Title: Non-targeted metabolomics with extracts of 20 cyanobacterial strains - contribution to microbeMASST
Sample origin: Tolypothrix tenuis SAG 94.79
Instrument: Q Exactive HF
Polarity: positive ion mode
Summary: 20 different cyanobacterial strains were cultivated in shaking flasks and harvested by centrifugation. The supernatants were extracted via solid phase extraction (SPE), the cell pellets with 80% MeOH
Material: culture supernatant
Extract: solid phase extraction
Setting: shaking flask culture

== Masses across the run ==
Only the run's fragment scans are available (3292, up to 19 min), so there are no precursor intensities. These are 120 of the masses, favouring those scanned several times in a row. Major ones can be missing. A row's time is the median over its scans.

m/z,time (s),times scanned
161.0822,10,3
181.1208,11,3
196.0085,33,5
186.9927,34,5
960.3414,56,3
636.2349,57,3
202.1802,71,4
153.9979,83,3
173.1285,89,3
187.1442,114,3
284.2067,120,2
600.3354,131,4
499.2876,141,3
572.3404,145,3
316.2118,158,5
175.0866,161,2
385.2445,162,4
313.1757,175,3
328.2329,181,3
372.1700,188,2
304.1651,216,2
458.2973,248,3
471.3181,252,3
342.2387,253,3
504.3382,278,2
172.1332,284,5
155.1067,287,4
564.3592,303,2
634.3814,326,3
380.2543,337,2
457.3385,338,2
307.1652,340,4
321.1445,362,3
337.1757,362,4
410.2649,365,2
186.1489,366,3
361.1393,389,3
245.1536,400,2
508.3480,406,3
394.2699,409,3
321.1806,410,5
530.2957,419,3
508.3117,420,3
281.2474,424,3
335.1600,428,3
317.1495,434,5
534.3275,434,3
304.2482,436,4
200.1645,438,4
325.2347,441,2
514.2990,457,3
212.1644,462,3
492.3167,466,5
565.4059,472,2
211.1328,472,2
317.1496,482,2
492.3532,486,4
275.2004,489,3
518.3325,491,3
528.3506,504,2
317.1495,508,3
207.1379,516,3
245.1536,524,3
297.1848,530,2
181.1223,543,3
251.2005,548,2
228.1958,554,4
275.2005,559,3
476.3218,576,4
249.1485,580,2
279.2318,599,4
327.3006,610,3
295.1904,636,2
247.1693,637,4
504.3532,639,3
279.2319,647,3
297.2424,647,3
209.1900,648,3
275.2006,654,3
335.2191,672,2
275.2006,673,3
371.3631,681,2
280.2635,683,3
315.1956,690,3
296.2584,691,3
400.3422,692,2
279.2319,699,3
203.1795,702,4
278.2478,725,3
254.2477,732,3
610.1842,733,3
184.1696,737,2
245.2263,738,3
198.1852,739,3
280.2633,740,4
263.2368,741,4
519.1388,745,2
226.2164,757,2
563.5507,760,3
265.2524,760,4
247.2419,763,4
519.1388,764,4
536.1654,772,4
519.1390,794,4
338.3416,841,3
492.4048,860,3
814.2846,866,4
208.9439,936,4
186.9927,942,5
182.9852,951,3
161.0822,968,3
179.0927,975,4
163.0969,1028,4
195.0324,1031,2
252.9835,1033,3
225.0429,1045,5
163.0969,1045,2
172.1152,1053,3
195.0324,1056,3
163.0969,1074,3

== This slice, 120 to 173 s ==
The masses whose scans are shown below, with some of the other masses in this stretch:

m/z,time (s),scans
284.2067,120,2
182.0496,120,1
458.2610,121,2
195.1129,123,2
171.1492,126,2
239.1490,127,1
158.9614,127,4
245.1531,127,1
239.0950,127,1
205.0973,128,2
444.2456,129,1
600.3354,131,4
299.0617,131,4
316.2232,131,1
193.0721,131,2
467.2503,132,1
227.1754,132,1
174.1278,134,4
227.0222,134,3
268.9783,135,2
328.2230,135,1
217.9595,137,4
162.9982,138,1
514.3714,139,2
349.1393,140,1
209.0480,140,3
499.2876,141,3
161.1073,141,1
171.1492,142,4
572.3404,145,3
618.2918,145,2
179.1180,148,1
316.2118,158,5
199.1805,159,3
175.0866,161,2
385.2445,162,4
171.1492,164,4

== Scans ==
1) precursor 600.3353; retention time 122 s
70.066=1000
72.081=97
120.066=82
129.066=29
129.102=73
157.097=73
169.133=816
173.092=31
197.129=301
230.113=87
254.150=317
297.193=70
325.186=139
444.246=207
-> Likely formula C26H45N7O9 ([M+H]+, ion C26H46N7O9+). Confidence 0.99. Likely class: Polypeptides.
Peak formulas, by exact mass: 444.246: C19H34N5O7+ loss of C7H12N2O2 | 325.186: C14H29O8+ | 297.193: C14H25N4O3+ | 254.150: C12H20N3O3+ | 230.113: C9H16N3O4+ | 197.129: C10H17N2O2+ | 169.133: C9H17N2O+ | 157.097: C7H13N2O2+ | 129.102: C6H13N2O+ | 120.066: C4H10NO3+ | 72.081: C4H10N+ | 70.066: C4H8N+

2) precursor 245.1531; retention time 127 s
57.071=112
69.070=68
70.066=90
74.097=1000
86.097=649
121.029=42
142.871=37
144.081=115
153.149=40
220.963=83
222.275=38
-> Low-mass fragments fit 86.097 C5H12N+, 69.070 C5H9+. Possible markers: 86.097 (leucine or isoleucine immonium).

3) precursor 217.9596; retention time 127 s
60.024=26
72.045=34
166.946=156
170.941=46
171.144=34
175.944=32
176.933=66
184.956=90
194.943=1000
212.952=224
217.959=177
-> Likely inorganic or metal-containing ion. Confidence 0.80.

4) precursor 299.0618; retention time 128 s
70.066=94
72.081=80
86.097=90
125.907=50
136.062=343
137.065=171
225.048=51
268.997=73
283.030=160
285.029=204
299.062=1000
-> Low-mass fragments fit 136.062 C5H6N5+, 86.097 C5H12N+, 72.081 C4H10N+, 70.066 C4H8N+. Possible markers: 136.062 (protonated adenine), 86.097 (leucine or isoleucine immonium), 70.066 (proline immonium).

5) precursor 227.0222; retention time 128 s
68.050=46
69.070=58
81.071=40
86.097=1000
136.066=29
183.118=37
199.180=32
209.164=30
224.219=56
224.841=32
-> Low-mass fragments fit 69.070 C5H9+.

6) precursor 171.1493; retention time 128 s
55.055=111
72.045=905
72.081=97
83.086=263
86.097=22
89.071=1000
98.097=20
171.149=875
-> Likely formula C9H18N2O ([M+H]+, ion C9H19N2O+). Confidence 0.90.
Candidates for C9H18N2O [M+H]+, with the chance of each: 3-Cyclohexyl-1,1-dimethylurea, CN(C)C(=O)NC1CCCCC1 0.28 | other 0.72
Peak formulas, by exact mass: 171.149: C9H19N2O+ (precursor) | 89.071: C3H9N2O+ loss of C6H10 | 83.086: C6H11+ loss of C3H8N2O | 72.081: C4H10N+ loss of C5H9NO | 72.045: C3H6NO+ loss of C6H13N | 55.055: C4H7+ loss of C5H12N2O

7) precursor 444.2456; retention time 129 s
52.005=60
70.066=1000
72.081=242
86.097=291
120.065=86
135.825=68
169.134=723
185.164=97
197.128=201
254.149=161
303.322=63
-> Tentative composition C19H34N5O7+. The call may need more than this one scan. Confidence 0.69.
Peak formulas, by exact mass: 197.128: C10H17N2O2+ | 185.164: C10H21N2O+ | 169.134: C9H17N2O+ | 120.065: C4H10NO3+ | 86.097: C5H12N+ | 72.081: C4H10N+ | 70.066: C4H8N+

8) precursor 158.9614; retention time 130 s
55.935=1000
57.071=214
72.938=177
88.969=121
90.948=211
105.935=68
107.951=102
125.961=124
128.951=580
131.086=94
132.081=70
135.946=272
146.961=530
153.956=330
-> Likely salt cluster ion. Confidence 0.80.

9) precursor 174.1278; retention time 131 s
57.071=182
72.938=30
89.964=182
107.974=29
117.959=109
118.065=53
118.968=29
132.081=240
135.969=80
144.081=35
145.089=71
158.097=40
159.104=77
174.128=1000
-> [M+H]+ of C12H15N; best candidate, uncertain: 2,2,4-Trimethyl-1,2-dihydroquinoline, CC1=CC(C)(C)Nc2ccccc21. Confidence 0.61.
Candidates for C12H15N [M+H]+, with the chance of each: 2,2,4-Trimethyl-1,2-dihydroquinoline, CC1=CC(C)(C)Nc2ccccc21 0.61 | 3-tert-butyl-1H-indole, CC(C)(C)c1c[nH]c2ccccc12 0.06 | 2-tert-butyl-3H-indole, CC(C)(C)C1=Nc2ccccc2C1 0.04 | other 0.29
Peak formulas, by exact mass: 174.128: C12H16N+ (precursor) | 159.104: C11H13N+• | 158.097: C11H12N+ loss of CH4 | 145.089: C10H11N+• | 144.081: C10H10N+ loss of C2H6 | 132.081: C9H10N+ loss of C3H6 | 118.065: C8H8N+ loss of C4H8 | 57.071: C4H9+ loss of C8H7N

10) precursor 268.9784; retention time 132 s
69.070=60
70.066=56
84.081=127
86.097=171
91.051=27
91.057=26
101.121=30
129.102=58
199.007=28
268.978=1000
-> No annotation.

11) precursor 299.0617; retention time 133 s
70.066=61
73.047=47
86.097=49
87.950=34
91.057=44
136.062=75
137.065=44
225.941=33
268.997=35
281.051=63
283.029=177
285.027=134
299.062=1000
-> Likely metal adduct ion. Confidence 0.52.

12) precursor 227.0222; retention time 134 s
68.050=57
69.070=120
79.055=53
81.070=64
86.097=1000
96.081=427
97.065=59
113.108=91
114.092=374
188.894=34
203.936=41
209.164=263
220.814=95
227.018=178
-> Low-mass fragments fit 79.055 C6H7+, 69.070 C5H9+.

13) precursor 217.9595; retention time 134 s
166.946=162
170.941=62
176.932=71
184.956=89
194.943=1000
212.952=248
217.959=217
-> Likely inorganic or metal-containing ion. Confidence 0.80.

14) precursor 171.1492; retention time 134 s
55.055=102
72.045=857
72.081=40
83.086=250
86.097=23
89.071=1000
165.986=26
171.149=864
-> Likely formula C9H18N2O ([M+H]+, ion C9H19N2O+). Confidence 0.90.
Candidates for C9H18N2O [M+H]+, with the chance of each: 3-Cyclohexyl-1,1-dimethylurea, CN(C)C(=O)NC1CCCCC1 0.28 | other 0.72
Peak formulas, by exact mass: 171.149: C9H19N2O+ (precursor) | 89.071: C3H9N2O+ loss of C6H10 | 83.086: C6H11+ loss of C3H8N2O | 72.081: C4H10N+ loss of C5H9NO | 72.045: C3H6NO+ loss of C6H13N | 55.055: C4H7+ loss of C5H12N2O

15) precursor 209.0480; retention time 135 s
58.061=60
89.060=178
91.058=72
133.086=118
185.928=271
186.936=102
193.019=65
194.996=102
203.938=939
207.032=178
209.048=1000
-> Likely inorganic or metal-containing ion. Confidence 0.80.

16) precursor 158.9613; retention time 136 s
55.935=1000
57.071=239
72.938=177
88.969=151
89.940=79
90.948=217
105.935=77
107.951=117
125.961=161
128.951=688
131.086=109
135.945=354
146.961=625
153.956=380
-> Likely salt cluster ion. Confidence 0.80.

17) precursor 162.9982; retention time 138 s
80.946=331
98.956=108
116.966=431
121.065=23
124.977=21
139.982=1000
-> Likely inorganic or metal-containing ion. Confidence 0.80.

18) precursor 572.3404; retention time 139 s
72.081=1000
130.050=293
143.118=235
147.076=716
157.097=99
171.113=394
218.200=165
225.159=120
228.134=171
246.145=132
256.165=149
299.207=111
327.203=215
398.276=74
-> Tentative composition C25H46N7O8+. Another ion of the same compound would help confirm this. Confidence 0.60.
Peak formulas, by exact mass: 398.276: C18H40NO8+ loss of C7H6N6 | 327.203: C15H27N4O4+ | 299.207: C12H25N7O2+• | 256.165: C10H20N6O2+• | 246.145: C10H20N3O4+ | 228.134: C8H16N6O2+• | 225.159: C10H19N5O+• | 171.113: C8H15N2O2+ | 157.097: C7H13N2O2+ | 147.076: C5H11N2O3+ | 143.118: C7H15N2O+ | 130.050: C5H8NO3+ | 72.081: C4H10N+

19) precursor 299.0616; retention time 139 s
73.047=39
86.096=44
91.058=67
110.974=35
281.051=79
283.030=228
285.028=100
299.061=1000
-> Likely metal adduct ion. Confidence 0.52.

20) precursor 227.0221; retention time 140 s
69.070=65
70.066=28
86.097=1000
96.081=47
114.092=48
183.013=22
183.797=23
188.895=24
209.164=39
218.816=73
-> Low-mass fragments fit 69.070 C5H9+.

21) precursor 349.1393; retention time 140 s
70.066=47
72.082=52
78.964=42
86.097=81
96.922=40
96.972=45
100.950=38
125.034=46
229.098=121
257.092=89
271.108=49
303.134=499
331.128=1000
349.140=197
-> Likely formula C17H20N2O6 ([M+H]+, ion C17H21N2O6+).

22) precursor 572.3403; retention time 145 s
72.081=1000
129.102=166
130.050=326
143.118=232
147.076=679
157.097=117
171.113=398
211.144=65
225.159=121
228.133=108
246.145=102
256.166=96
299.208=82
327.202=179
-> Low-mass fragments fit 171.113 C8H15N2O2+, 157.097 C7H13N2O2+, 147.076 C5H11N2O3+, 143.118 C7H15N2O+, 130.050 C5H8NO3+, 129.102 C6H13N2O+, 72.081 C4H10N+.

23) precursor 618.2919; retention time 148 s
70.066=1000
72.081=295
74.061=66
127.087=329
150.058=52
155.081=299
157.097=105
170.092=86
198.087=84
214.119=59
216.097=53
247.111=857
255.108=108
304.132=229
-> Low-mass fragments fit 170.092 C7H12N3O2+, 157.097 C7H13N2O2+, 155.081 C7H11N2O2+, 127.087 C6H11N2O+, 70.066 C4H8N+. Possible markers: 70.066 (proline immonium).

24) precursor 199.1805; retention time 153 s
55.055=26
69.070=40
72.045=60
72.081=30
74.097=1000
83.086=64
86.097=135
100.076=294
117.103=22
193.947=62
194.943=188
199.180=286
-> Likely formula C11H22N2O ([M+H]+, ion C11H23N2O+). Confidence 0.94. Likely class: Organic carbonic acids and derivatives.
Candidates for C11H22N2O [M+H]+, with the chance of each: 3-cyclohexyl-1,1-diethylurea, CCN(CC)C(=O)NC1CCCCC1 0.20 | other 0.80
Peak formulas, by exact mass: 199.180: C11H23N2O+ (precursor) | 100.076: C5H10NO+ loss of C6H13N | 86.097: C5H12N+ loss of C6H11NO | 83.086: C6H11+ loss of C5H12N2O | 74.097: C4H12N+ loss of C7H11NO | 72.045: C3H6NO+ loss of C8H17N | 69.070: C5H9+ loss of C6H14N2O

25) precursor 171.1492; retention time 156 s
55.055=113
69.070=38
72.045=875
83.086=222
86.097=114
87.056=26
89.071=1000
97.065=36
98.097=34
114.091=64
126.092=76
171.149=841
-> Likely formula C9H18N2O ([M+H]+, ion C9H19N2O+). Confidence 0.94.
Candidates for C9H18N2O [M+H]+, with the chance of each: 3-Cyclohexyl-1,1-dimethylurea, CN(C)C(=O)NC1CCCCC1 0.38 | other 0.62
Peak formulas, by exact mass: 171.149: C9H19N2O+ (precursor) | 126.092: C7H12NO+ loss of C2H7N | 114.091: C6H12NO+ loss of C3H7N | 89.071: C3H9N2O+ loss of C6H10 | 86.097: C5H12N+ loss of C4H7NO | 83.086: C6H11+ loss of C3H8N2O | 72.045: C3H6NO+ loss of C6H13N | 55.055: C4H7+ loss of C5H12N2O

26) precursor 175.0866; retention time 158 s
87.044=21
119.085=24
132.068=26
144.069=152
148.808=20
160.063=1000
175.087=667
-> Likely formula C10H10N2O ([M+H]+, ion C10H11N2O+). Confidence 0.98. Likely class: Quinolines and derivatives.
Candidates for C10H10N2O [M+H]+, with the chance of each: 6-methoxyquinolin-8-amine, COc1cc(N)c2ncccc2c1 0.21 | other 0.79
Peak formulas, by exact mass: 175.087: C10H11N2O+ (precursor) | 160.063: C9H8N2O+• | 144.069: C9H8N2+•

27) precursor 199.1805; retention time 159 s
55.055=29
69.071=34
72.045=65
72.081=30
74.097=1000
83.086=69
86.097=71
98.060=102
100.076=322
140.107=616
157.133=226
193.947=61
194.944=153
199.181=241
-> Likely formula C11H22N2O ([M+H]+, ion C11H23N2O+). Confidence 0.89. Likely class: Organic carbonic acids and derivatives.
Candidates for C11H22N2O [M+H]+, with the chance of each: 3-cyclohexyl-1,1-diethylurea, CCN(CC)C(=O)NC1CCCCC1 0.20 | other 0.80
Peak formulas, by exact mass: 199.181: C11H23N2O+ (precursor) | 157.133: C8H17N2O+ loss of C3H6 | 140.107: C8H14NO+ loss of C3H9N | 100.076: C5H10NO+ loss of C6H13N | 98.060: C5H8NO+ loss of C6H15N | 86.097: C5H12N+ loss of C6H11NO | 83.086: C6H11+ loss of C5H12N2O | 74.097: C4H12N+ loss of C7H11NO | 72.045: C3H6NO+ loss of C8H17N

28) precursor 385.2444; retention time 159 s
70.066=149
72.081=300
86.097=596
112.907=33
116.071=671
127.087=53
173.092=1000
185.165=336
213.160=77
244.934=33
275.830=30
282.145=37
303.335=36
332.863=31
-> Likely formula C18H32N4O5 ([M+H]+, ion C18H33N4O5+). Confidence 0.98. Likely class: Polypeptides.
Peak formulas, by exact mass: 213.160: C11H21N2O2+ loss of C7H12N2O3 | 185.165: C10H21N2O+ | 173.092: C7H13N2O3+ | 127.087: C6H11N2O+ | 116.071: C5H10NO2+ | 86.097: C5H12N+ | 72.081: C4H10N+ | 70.066: C4H8N+

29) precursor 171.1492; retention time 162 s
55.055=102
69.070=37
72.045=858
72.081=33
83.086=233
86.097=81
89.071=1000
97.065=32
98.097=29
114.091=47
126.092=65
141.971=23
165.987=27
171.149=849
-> Likely formula C9H18N2O ([M+H]+, ion C9H19N2O+). Confidence 0.94.
Candidates for C9H18N2O [M+H]+, with the chance of each: 3-Cyclohexyl-1,1-dimethylurea, CN(C)C(=O)NC1CCCCC1 0.38 | other 0.62
Peak formulas, by exact mass: 171.149: C9H19N2O+ (precursor) | 126.092: C7H12NO+ loss of C2H7N | 114.091: C6H12NO+ loss of C3H7N | 89.071: C3H9N2O+ loss of C6H10 | 86.097: C5H12N+ loss of C4H7NO | 83.086: C6H11+ loss of C3H8N2O | 72.045: C3H6NO+ loss of C6H13N | 55.055: C4H7+ loss of C5H12N2O

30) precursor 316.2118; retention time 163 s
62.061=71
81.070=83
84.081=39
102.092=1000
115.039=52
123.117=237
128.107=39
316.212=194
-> Likely formula C16H29NO5 ([M+H]+, ion C16H30NO5+). Confidence 0.91. Likely class: Fatty Acyls.
Candidates for C16H29NO5 [M+H]+, with the chance of each: COC(=O)CCC(=O)OCCN1C(C)(C)CC(O)CC1(C)C 0.11 | CC1(C)CC(OC(=O)CCCC(=O)O)CC(C)(C)N1CCO (in silico) 0.03 | COC(=O)CCC(=O)OC1CC(C)(C)N(CCO)C(C)(C)C1 (in silico) 0.03 | other 0.83
Peak formulas, by exact mass: 316.212: C16H30NO5+ (precursor) | 123.117: C9H15+ loss of C7H15NO5 | 115.039: C5H7O3+ | 102.092: C5H12NO+ | 81.070: C6H9+ | 62.061: C2H8NO+

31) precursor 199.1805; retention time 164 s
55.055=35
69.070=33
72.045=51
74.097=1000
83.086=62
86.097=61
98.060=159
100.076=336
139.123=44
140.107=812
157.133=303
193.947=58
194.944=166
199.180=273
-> Likely formula C11H22N2O ([M+H]+, ion C11H23N2O+). Confidence 0.98. Likely class: Organic carbonic acids and derivatives.
Candidates for C11H22N2O [M+H]+, with the chance of each: 3-cyclohexyl-1,1-diethylurea, CCN(CC)C(=O)NC1CCCCC1 0.44 | other 0.56
Peak formulas, by exact mass: 199.180: C11H23N2O+ (precursor) | 157.133: C8H17N2O+ loss of C3H6 | 140.107: C8H14NO+ loss of C3H9N | 139.123: C8H15N2+ loss of C3H8O | 100.076: C5H10NO+ loss of C6H13N | 98.060: C5H8NO+ loss of C6H15N | 86.097: C5H12N+ loss of C6H11NO | 83.086: C6H11+ loss of C5H12N2O | 74.097: C4H12N+ loss of C7H11NO | 72.045: C3H6NO+ loss of C8H17N

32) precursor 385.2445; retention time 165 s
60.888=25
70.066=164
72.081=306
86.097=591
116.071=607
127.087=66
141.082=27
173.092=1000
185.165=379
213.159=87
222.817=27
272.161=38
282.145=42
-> Likely formula C18H32N4O5 ([M+H]+, ion C18H33N4O5+). Confidence 0.99. Likely class: Polypeptides.
Peak formulas, by exact mass: 282.145: C13H20N3O4+ loss of C5H13NO | 213.159: C11H21N2O2+ loss of C7H12N2O3 | 185.165: C10H21N2O+ | 173.092: C7H13N2O3+ | 127.087: C6H11N2O+ | 116.071: C5H10NO2+ | 86.097: C5H12N+ | 72.081: C4H10N+ | 70.066: C4H8N+

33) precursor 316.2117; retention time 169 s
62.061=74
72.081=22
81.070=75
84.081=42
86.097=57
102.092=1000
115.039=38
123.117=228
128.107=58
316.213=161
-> Likely formula C16H29NO5 ([M+H]+, ion C16H30NO5+). Confidence 0.97. Likely class: Fatty Acyls.
Candidates for C16H29NO5 [M+H]+, with the chance of each: COC(=O)CCC(=O)OCCN1C(C)(C)CC(O)CC1(C)C 0.10 | CC1(C)CC(OC(=O)CCCC(=O)O)CC(C)(C)N1CCO (in silico) 0.04 | COC(=O)CCC(=O)OC1CC(C)(C)N(CCO)C(C)(C)C1 (in silico) 0.04 | other 0.82
Peak formulas, by exact mass: 316.213: C16H30NO5+ (precursor) | 128.107: C7H14NO+ loss of C9H16O4 | 123.117: C9H15+ loss of C7H15NO5 | 102.092: C5H12NO+ | 86.097: C5H12N+ | 84.081: C5H10N+ | 81.070: C6H9+ | 62.061: C2H8NO+

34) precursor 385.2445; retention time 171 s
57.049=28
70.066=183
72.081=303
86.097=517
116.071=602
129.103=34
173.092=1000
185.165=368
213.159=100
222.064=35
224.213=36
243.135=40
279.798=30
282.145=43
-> Likely formula C18H32N4O5 ([M+H]+, ion C18H33N4O5+). Confidence 0.98. Likely class: Polypeptides.
Peak formulas, by exact mass: 282.145: C13H20N3O4+ loss of C5H13NO | 243.135: C11H19N2O4+ loss of C7H14N2O | 185.165: C10H21N2O+ | 173.092: C7H13N2O3+ | 116.071: C5H10NO2+ | 86.097: C5H12N+ | 72.081: C4H10N+ | 70.066: C4H8N+

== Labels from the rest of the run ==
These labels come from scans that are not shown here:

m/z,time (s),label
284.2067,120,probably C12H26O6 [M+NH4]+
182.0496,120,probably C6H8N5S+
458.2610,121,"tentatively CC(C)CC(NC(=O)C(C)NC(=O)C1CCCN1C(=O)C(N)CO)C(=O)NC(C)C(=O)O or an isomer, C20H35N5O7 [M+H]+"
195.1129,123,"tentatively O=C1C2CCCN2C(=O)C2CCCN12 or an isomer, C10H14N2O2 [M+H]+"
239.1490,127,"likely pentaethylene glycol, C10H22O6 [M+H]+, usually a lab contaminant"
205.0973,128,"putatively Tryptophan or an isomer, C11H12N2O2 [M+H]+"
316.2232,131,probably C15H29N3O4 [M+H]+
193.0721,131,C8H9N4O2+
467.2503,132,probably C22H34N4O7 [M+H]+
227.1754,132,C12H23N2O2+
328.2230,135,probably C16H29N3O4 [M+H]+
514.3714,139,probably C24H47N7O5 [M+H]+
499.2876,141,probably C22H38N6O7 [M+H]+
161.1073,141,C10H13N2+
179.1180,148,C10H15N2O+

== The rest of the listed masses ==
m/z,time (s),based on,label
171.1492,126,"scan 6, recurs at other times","probably C9H18N2O [M+H]+ (perhaps background, or a peak's tail)"
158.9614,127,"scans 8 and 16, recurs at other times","probably a salt cluster ion (perhaps background, or a peak's tail)"
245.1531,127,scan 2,unknown
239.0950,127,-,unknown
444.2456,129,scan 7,tentatively C19H34N5O7+
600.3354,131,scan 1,probably C26H45N7O9 [M+H]+
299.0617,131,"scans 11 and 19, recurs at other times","probably a metal adduct ion (perhaps background, or a peak's tail)"
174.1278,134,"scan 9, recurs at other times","tentatively 2,2,4-Trimethyl-1,2-dihydroquinoline, C12H15N [M+H]+, usually a lab contaminant (perhaps background, or a peak's tail)"
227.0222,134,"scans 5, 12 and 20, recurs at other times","unknown (perhaps background, or a peak's tail)"
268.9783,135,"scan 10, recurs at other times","unknown (perhaps background, or a peak's tail)"
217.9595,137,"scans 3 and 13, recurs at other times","probably an inorganic or metal-containing ion (perhaps background, or a peak's tail)"
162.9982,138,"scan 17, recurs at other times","probably an inorganic or metal-containing ion (perhaps background, or a peak's tail)"
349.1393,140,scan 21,probably C17H20N2O6 [M+H]+
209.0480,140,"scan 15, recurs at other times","probably an inorganic or metal-containing ion (perhaps background, or a peak's tail)"
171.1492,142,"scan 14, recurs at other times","probably C9H18N2O [M+H]+ (perhaps background, or a peak's tail)"
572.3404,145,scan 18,tentatively C25H46N7O8+
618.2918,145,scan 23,unknown
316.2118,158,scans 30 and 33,probably C16H29NO5 [M+H]+
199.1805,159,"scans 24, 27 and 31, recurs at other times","probably C11H22N2O [M+H]+ (perhaps background, or a peak's tail)"
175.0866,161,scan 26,probably C10H10N2O [M+H]+
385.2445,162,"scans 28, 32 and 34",probably C18H32N4O5 [M+H]+
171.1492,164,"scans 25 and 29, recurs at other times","probably C9H18N2O [M+H]+ (perhaps background, or a peak's tail)"